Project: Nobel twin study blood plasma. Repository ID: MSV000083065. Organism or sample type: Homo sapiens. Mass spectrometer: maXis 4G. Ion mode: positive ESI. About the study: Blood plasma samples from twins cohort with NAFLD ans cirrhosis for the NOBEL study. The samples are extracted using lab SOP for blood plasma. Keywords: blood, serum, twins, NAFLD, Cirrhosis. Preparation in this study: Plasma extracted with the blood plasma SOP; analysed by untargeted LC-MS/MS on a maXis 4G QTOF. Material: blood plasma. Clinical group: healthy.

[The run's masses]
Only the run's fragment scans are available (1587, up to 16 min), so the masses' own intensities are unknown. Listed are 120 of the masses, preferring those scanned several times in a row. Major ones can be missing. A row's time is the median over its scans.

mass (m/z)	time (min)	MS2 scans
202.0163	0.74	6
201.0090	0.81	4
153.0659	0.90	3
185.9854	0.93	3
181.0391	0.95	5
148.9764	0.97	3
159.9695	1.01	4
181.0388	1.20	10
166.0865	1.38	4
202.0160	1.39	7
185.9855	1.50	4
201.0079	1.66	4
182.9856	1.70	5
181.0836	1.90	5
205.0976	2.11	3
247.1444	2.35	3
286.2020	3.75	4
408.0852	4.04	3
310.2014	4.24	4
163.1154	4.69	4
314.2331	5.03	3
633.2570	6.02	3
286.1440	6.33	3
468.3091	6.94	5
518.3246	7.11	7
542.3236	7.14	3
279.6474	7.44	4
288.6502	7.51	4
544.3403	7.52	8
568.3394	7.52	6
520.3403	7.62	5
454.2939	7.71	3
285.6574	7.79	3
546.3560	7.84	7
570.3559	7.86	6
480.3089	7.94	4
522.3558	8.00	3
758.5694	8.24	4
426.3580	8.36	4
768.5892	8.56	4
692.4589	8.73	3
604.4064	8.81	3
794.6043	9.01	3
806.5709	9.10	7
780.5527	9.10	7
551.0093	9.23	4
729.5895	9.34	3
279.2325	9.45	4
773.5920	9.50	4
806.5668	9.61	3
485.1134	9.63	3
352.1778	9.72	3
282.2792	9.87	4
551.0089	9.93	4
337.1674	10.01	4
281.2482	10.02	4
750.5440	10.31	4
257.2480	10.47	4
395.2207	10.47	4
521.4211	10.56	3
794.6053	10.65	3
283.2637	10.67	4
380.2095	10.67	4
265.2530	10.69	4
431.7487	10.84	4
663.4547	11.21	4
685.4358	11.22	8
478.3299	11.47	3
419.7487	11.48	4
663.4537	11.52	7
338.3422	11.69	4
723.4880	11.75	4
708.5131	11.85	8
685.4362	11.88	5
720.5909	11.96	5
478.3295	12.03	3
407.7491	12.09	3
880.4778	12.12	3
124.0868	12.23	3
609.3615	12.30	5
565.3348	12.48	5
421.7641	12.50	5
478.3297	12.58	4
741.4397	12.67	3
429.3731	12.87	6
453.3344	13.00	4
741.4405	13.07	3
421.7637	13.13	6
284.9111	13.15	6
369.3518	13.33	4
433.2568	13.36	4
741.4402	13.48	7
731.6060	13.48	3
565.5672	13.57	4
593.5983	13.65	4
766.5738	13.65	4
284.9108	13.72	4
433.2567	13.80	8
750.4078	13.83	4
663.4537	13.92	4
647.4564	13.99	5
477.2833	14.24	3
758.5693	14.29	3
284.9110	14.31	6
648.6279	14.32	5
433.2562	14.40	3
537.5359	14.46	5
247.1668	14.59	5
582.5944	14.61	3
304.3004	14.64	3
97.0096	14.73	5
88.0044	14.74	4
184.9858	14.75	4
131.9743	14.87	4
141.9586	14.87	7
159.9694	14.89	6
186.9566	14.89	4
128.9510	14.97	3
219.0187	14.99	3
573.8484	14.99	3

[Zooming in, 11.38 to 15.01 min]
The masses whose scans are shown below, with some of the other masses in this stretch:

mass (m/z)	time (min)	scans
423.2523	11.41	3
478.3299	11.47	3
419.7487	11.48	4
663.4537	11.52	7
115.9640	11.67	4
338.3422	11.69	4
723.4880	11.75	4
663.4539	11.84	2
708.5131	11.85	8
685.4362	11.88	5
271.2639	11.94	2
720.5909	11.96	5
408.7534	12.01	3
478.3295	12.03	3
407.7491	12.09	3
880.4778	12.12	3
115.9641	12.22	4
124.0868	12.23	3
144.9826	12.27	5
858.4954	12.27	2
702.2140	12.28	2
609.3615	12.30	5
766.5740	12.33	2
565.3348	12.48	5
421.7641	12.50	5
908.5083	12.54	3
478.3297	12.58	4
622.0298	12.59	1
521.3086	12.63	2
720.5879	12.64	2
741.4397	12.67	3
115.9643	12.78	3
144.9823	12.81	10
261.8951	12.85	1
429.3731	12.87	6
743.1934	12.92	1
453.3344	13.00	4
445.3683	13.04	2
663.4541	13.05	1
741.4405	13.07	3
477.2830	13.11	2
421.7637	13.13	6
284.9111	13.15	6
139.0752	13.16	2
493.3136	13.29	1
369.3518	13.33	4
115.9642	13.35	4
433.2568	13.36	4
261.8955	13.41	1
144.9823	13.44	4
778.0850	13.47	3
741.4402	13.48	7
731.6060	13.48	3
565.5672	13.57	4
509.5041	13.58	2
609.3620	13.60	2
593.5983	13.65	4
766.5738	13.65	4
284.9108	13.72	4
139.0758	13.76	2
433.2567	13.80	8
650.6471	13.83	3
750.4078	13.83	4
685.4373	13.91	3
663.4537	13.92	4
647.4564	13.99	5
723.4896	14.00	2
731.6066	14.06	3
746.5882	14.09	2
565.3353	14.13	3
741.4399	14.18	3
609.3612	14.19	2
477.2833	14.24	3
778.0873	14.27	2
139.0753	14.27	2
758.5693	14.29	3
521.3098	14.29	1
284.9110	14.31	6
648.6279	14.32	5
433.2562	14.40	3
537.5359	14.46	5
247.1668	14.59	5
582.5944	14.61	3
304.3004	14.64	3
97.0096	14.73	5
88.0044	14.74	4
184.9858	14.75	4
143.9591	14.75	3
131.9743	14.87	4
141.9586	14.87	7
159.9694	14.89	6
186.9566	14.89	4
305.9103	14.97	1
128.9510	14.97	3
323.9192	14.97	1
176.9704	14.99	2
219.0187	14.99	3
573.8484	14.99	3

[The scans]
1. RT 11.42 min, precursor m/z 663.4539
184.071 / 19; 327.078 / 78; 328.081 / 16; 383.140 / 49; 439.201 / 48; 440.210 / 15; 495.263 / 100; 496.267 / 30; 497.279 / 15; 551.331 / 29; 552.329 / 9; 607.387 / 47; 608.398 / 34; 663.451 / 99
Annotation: Fragments: 383.140 C22H24O4P+, 327.078 C18H16O4P+. Ion formula C42H64O4P+; adduct and structure open. (p = 0.98) Likely class: Organic phosphoric acids and derivatives.

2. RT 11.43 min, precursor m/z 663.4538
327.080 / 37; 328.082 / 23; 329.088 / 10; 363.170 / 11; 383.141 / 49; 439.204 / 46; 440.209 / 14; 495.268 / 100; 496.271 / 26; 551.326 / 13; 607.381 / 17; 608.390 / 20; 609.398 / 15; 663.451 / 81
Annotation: Fragment formulas: 551.326 C34H48O4P+, 495.268 C30H40O4P+, 439.204 C26H32O4P+, 383.141 C22H24O4P+. C42H64O4P+; most likely C42H63O4P as [M+H]+. No structure assigned. (p = 0.80).
Structure candidates for C42H63O4P [M+H]+, most likely first: Tris(2,4-di-tert-butylphenyl)phosphate, CC(C)(C)c1ccc(OP(=O)(Oc2ccc(C(C)(C)C)cc2C(C)(C)C)Oc2ccc(C(C)(C)C)cc2C(C)(C)C)c(C(C)(C)C)c1 14% | none of these 86%

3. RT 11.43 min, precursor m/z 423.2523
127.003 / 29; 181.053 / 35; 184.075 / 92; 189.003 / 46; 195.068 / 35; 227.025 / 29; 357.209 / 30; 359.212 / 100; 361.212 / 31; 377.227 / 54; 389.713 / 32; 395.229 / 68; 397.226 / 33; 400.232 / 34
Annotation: Formula: undetermined. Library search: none.

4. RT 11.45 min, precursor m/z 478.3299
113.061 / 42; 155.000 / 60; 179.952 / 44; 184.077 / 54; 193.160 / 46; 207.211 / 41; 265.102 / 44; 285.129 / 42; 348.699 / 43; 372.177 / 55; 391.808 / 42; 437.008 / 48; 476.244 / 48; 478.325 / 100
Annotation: Ion formula probably C24H49NO6P+. A better scan would help confirm this.

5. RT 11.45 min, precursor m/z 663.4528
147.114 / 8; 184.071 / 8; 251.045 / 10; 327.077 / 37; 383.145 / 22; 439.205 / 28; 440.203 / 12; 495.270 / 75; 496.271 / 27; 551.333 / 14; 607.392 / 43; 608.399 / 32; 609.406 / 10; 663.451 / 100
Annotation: Neutral losses: C4H8 to 607.392. Ion formula C42H64O4P+; adduct and structure open. A better scan would help confirm this.

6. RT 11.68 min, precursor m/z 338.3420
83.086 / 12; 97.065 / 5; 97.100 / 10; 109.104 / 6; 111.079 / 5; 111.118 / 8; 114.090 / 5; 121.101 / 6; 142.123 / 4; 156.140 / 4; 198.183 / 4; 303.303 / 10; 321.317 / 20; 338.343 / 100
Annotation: Peaks explained: 321.317 C22H41O+, 83.086 C6H11+. Probably FA 22:1 amide, C22H43NO, as [M+H]+.

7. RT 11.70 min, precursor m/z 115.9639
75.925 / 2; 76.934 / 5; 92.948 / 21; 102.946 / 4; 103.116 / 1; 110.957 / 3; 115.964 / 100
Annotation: Reads as inorganic or metal-containing ion. (p = 0.80)

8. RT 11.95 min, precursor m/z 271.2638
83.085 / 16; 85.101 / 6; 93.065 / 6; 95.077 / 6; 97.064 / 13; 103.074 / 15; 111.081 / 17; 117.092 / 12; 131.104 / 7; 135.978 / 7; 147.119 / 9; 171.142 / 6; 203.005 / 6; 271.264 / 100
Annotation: Fragments: 111.081 C7H11O+, 83.085 C6H11+. C17H35O2+; most likely C17H34O2 as [M+H]+. No structure assigned.

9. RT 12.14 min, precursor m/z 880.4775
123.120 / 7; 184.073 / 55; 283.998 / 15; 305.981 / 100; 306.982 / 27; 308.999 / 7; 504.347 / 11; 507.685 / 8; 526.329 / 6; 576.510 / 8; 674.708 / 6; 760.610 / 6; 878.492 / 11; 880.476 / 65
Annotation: Formula: undetermined. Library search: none.

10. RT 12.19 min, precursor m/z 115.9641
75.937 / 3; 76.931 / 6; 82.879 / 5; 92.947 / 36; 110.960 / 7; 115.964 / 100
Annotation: Reads as inorganic or metal-containing ion. (p = 0.65)

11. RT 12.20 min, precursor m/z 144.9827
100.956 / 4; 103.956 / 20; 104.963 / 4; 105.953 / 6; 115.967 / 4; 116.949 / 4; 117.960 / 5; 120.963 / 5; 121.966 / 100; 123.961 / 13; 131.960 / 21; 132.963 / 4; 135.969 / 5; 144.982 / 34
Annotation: Reads as inorganic or metal-containing ion. (p = 0.80)

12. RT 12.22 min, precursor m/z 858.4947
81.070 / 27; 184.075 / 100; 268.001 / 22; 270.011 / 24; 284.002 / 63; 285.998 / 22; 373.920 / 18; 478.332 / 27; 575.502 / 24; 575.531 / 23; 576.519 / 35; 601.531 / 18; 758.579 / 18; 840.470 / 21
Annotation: Formula: undetermined. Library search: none.

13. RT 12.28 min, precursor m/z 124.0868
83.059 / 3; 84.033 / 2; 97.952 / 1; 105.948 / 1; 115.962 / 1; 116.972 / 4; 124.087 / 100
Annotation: Ion formula C6H10N3+; adduct and structure open. A better scan would help confirm this.

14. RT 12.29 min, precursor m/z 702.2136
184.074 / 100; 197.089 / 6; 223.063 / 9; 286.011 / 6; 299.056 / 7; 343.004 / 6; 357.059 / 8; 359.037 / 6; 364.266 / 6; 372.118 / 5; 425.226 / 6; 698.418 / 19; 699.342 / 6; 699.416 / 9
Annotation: Reads as siloxane background ion. A better scan would help confirm this. (p = 0.93)

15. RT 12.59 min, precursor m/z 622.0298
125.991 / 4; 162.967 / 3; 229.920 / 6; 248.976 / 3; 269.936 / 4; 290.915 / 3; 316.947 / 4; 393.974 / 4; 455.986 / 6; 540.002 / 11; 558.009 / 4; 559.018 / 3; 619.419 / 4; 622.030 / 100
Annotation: Formula: undetermined. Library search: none.

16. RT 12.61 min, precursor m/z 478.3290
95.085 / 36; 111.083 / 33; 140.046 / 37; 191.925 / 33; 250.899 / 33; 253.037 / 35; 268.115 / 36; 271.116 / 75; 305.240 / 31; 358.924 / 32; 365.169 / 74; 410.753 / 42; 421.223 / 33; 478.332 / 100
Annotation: Ion formula probably C24H49NO6P+. A better scan would help confirm this.

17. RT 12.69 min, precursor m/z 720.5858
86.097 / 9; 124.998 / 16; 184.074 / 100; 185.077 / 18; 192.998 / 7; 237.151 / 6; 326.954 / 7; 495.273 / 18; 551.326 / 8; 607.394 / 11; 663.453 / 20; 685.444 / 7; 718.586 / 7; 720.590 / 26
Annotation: A weak lead: PC O-32:0, C40H82NO7P, [M+H]+. A better scan would help confirm this. (p = 0.68)

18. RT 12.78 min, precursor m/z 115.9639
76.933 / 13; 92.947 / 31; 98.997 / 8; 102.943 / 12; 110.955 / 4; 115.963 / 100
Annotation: Reads as inorganic or metal-containing ion. (p = 0.65)

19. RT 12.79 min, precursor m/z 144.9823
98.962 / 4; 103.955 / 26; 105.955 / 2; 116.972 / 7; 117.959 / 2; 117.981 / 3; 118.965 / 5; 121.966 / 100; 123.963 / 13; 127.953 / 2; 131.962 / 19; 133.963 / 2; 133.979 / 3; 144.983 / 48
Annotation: Reads as inorganic or metal-containing ion. (p = 0.80)

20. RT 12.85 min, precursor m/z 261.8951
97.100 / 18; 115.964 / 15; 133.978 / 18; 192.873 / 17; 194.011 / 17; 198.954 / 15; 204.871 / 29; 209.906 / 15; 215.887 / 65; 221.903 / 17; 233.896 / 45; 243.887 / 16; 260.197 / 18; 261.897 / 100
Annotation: Reads as inorganic or metal-containing ion. (p = 0.65)

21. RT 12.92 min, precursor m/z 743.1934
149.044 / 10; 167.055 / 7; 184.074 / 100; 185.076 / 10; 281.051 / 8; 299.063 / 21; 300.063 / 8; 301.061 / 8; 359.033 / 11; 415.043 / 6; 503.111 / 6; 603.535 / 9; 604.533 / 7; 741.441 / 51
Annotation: Reads as siloxane background ion. A better scan would help confirm this. (p = 0.93)

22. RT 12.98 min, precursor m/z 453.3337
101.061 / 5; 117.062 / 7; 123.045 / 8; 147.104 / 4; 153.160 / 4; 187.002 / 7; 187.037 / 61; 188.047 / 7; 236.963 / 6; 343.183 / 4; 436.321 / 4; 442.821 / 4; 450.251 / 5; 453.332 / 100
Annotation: Ion formula probably C28H46NaO3+. This ion alone may not settle the call. (p = 0.84)

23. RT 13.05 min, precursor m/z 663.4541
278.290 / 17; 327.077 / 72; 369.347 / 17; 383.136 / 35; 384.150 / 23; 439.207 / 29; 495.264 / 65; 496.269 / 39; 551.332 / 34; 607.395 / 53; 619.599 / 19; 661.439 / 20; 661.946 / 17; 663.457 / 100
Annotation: Assigned ions: 495.264 C30H40O4P+, 327.077 C18H16O4P+. Tentatively Tris(2,4-di-tert-butylphenyl)phosphate, CC(C)(C)c1ccc(OP(=O)(Oc2ccc(C(C)(C)C)cc2C(C)(C)C)Oc2ccc(C(C)(C)C)cc2C(C)(C)C)c(C(C)(C)C)c1 or a related isomer (C42H63O4P, [M+H]+).

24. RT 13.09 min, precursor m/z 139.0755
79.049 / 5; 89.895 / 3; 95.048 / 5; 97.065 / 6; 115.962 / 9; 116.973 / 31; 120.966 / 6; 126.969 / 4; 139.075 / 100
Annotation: Neutral losses: C2H2O to 97.065. Assigned product ions: 97.065 C6H9O+, 95.048 C6H7O+. C8H11O2+; most likely C8H10O2 as [M+H]+. No structure assigned.

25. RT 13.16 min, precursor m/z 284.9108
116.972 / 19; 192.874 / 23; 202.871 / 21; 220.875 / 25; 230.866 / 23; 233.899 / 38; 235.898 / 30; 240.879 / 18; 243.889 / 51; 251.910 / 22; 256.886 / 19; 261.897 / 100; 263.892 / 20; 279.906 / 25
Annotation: Reads as inorganic or metal-containing ion. (p = 0.65)

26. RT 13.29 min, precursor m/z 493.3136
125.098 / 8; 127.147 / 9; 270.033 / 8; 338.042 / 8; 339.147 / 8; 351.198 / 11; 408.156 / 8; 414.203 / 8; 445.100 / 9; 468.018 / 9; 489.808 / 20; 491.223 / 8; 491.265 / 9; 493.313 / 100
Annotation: Formula: undetermined. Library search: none.

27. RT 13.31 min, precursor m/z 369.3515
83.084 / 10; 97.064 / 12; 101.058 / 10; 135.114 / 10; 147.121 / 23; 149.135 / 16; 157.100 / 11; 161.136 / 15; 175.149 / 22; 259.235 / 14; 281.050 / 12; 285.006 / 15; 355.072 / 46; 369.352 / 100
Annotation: Formula: undetermined. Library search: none.

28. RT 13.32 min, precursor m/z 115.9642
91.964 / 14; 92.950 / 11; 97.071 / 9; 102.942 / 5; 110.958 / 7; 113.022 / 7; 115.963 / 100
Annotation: Reads as inorganic or metal-containing ion. (p = 0.80)

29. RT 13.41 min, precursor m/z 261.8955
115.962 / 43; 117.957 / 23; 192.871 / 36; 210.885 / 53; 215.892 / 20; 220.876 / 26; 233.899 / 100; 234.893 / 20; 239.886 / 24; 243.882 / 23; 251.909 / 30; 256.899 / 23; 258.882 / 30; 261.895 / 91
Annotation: Reads as inorganic or metal-containing ion. (p = 0.65)

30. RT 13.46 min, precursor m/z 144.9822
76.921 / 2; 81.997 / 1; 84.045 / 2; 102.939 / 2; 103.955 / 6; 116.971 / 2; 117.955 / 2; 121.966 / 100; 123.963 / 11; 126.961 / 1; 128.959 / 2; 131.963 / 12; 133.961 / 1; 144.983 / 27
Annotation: Reads as inorganic or metal-containing ion. (p = 0.80)

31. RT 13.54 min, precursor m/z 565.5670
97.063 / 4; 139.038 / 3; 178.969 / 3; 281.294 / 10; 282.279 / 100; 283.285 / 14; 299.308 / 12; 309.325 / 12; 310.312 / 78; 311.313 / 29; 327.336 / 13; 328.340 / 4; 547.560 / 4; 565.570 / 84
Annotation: Fragments: 327.336 C20H43N2O+, 310.312 C20H40NO+, 309.325 C20H41N2+, 282.279 C18H36NO+, 281.294 C18H37N2+. Likely N-[2-(hexadecanoylamino)ethyl]octadecanamide, CCCCCCCCCCCCCCCCCC(=O)NCCNC(=O)CCCCCCCCCCCCCCC or a close isomer (C36H72N2O2, [M+H]+). (p = 0.72)

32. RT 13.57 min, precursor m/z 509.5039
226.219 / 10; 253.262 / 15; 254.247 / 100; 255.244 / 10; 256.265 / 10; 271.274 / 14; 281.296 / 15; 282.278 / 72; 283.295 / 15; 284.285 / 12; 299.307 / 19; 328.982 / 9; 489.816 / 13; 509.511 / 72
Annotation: Candidate ion formulas, none certain: C32H65N2O2+, score 0.42. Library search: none.

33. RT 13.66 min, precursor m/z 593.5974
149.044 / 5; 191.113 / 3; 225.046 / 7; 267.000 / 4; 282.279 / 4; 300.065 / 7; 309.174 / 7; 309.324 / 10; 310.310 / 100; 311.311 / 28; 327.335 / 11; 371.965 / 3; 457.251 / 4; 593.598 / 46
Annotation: Tentatively CCCCCCCCCCCCCCCCCC(=O)NCCNC(=O)CCCCCCCCCCCCCCCCC or a related isomer (C38H76N2O2, [M+H]+). A better scan would help confirm this. (p = 0.62)

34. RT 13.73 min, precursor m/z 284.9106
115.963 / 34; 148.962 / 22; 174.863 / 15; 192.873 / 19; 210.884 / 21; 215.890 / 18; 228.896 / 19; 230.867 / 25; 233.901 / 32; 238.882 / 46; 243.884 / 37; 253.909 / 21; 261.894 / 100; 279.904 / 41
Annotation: Reads as inorganic or metal-containing ion. (p = 0.65)

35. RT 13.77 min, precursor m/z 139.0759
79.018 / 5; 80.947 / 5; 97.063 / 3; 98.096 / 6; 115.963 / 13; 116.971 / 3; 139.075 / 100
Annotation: Ion formula probably C8H11O2+.

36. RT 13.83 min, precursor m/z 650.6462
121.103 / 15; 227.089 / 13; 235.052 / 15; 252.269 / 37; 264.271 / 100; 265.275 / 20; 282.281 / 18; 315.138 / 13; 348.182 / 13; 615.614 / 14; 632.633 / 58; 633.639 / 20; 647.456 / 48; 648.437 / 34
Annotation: Ion formula C42H84NO3+; adduct and structure open.

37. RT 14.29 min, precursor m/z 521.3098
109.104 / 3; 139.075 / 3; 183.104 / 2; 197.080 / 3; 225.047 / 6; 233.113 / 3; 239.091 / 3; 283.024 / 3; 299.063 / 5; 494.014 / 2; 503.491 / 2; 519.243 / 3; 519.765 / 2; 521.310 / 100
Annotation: Reads as siloxane background ion. A better scan would help confirm this. (p = 0.93)

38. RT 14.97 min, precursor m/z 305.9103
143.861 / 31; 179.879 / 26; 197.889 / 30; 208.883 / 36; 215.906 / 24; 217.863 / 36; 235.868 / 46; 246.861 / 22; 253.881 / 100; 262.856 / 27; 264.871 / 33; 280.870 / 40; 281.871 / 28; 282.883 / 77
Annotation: Reads as inorganic or metal-containing ion. (p = 0.65)

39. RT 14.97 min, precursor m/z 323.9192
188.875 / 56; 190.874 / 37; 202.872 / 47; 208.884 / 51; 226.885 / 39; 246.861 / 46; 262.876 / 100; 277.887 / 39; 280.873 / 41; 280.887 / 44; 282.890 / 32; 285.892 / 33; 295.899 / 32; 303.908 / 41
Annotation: Reads as inorganic or metal-containing ion. (p = 0.65)

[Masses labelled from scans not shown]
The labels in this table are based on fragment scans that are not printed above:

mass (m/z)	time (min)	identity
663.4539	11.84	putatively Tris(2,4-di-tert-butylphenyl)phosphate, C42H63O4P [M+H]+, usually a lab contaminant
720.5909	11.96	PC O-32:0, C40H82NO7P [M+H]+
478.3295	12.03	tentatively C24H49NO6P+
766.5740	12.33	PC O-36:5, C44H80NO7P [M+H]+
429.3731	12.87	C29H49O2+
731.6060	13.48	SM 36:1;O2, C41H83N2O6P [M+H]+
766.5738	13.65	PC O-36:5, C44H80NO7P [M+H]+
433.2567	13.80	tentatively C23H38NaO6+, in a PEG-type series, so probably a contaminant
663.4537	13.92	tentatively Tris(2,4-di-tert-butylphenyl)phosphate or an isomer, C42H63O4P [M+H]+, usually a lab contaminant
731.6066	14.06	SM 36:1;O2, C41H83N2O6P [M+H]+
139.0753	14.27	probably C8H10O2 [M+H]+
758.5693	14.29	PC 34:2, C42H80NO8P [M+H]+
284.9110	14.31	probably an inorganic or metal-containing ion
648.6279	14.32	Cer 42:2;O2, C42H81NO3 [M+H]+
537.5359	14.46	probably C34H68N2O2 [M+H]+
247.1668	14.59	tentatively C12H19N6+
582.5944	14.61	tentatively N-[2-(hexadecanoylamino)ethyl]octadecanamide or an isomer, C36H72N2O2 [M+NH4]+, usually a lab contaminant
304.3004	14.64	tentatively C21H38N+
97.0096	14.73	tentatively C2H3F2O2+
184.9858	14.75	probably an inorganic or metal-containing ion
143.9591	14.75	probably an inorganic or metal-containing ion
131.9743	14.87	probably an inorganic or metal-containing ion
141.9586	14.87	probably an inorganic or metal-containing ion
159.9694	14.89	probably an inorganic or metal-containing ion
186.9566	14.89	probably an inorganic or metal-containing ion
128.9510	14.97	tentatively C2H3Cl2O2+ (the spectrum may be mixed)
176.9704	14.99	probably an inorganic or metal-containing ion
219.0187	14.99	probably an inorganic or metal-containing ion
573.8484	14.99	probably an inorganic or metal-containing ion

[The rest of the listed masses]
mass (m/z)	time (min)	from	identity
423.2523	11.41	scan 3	unknown
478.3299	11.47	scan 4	tentatively C24H49NO6P+
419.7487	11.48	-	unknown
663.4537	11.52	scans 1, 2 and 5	probably C42H63O4P [M+H]+
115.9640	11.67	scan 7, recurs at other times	probably an inorganic or metal-containing ion (perhaps background, or a peak's tail)
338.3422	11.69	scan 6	likely FA 22:1 amide, C22H43NO [M+H]+, usually a lab contaminant
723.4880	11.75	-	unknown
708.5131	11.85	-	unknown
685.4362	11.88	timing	probably [M+Na]+ of the molecule that gives 663.4539 (putatively Tris(2,4-di-tert-butylphenyl)phosphate), usually a lab contaminant
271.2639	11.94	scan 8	probably C17H34O2 [M+H]+
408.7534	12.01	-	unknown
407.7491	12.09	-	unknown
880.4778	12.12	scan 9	unknown
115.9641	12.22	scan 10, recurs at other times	probably an inorganic or metal-containing ion (perhaps background, or a peak's tail)
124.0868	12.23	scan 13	probably C6H10N3+
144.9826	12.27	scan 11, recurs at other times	probably an inorganic or metal-containing ion (perhaps background, or a peak's tail)
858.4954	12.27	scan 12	unknown
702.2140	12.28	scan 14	probably a siloxane background ion
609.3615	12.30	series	likely a PEG-type polymer or detergent, one of a series 44.026 Da apart in neutral mass
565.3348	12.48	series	likely a PEG-type polymer or detergent, one of a series 44.026 Da apart in neutral mass
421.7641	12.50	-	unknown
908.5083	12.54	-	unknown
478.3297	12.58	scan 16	tentatively C24H49NO6P+
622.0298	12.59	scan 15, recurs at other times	unknown (perhaps background, or a peak's tail)
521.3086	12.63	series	likely a PEG-type polymer or detergent, one of a series 44.026 Da apart in neutral mass
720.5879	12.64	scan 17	tentatively PC O-32:0, C40H82NO7P [M+H]+
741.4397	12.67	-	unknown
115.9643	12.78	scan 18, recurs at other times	probably an inorganic or metal-containing ion (perhaps background, or a peak's tail)
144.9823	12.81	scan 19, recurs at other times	probably an inorganic or metal-containing ion (perhaps background, or a peak's tail)
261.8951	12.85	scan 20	probably an inorganic or metal-containing ion
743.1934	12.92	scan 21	probably a siloxane background ion
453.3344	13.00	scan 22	tentatively C28H46NaO3+
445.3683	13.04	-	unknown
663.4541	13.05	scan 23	tentatively Tris(2,4-di-tert-butylphenyl)phosphate or an isomer, C42H63O4P [M+H]+, usually a lab contaminant
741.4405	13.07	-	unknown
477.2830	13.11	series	likely a PEG-type polymer or detergent, one of a series 44.026 Da apart in neutral mass
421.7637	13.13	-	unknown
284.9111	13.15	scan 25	probably an inorganic or metal-containing ion
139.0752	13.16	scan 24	probably C8H10O2 [M+H]+
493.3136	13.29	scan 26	unknown
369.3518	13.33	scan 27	unknown
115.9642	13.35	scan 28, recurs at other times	probably an inorganic or metal-containing ion (perhaps background, or a peak's tail)
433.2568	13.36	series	likely a PEG-type polymer or detergent, one of a series 44.026 Da apart in neutral mass
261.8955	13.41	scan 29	probably an inorganic or metal-containing ion
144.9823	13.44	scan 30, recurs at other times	probably an inorganic or metal-containing ion (perhaps background, or a peak's tail)
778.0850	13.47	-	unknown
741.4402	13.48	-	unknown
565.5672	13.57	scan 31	likely N-[2-(hexadecanoylamino)ethyl]octadecanamide or an isomer, C36H72N2O2 [M+H]+, usually a lab contaminant
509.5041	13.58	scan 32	unknown
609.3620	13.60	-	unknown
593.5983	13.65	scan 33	tentatively CCCCCCCCCCCCCCCCCC(=O)NCCNC(=O)CCCCCCCCCCCCCCCCC or an isomer, C38H76N2O2 [M+H]+, usually a lab contaminant
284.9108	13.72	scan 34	probably an inorganic or metal-containing ion
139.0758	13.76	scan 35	tentatively C8H11O2+
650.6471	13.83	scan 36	probably C42H84NO3+
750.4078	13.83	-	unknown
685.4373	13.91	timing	probably [M+Na]+ of the molecule that gives 663.4537 (tentatively Tris(2,4-di-tert-butylphenyl)phosphate or an isomer), usually a lab contaminant
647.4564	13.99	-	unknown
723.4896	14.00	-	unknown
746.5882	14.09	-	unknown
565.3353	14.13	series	likely a PEG-type polymer or detergent, one of a series 44.026 Da apart in neutral mass
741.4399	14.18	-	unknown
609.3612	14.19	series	likely a PEG-type polymer or detergent, one of a series 44.026 Da apart in neutral mass
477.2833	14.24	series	likely a PEG-type polymer or detergent, one of a series 44.026 Da apart in neutral mass
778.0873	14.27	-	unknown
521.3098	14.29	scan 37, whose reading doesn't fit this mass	likely a PEG-type polymer or detergent, one of a series 44.026 Da apart in neutral mass
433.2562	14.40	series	likely a PEG-type polymer or detergent, one of a series 44.026 Da apart in neutral mass
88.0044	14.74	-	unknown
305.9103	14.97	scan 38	probably an inorganic or metal-containing ion
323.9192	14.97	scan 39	probably an inorganic or metal-containing ion

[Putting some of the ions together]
- At 11.84 min, 2 masses probably come from one molecule, putatively Tris(2,4-di-tert-butylphenyl)phosphate (C42H63O4P), usually a lab contaminant: 663.4539 [M+H]+ and 685.4362 [M+Na]+.
- At 13.92 min, 2 masses probably come from one molecule, tentatively Tris(2,4-di-tert-butylphenyl)phosphate or an isomer (C42H63O4P), usually a lab contaminant: 663.4537 [M+H]+ and 685.4373 [M+Na]+.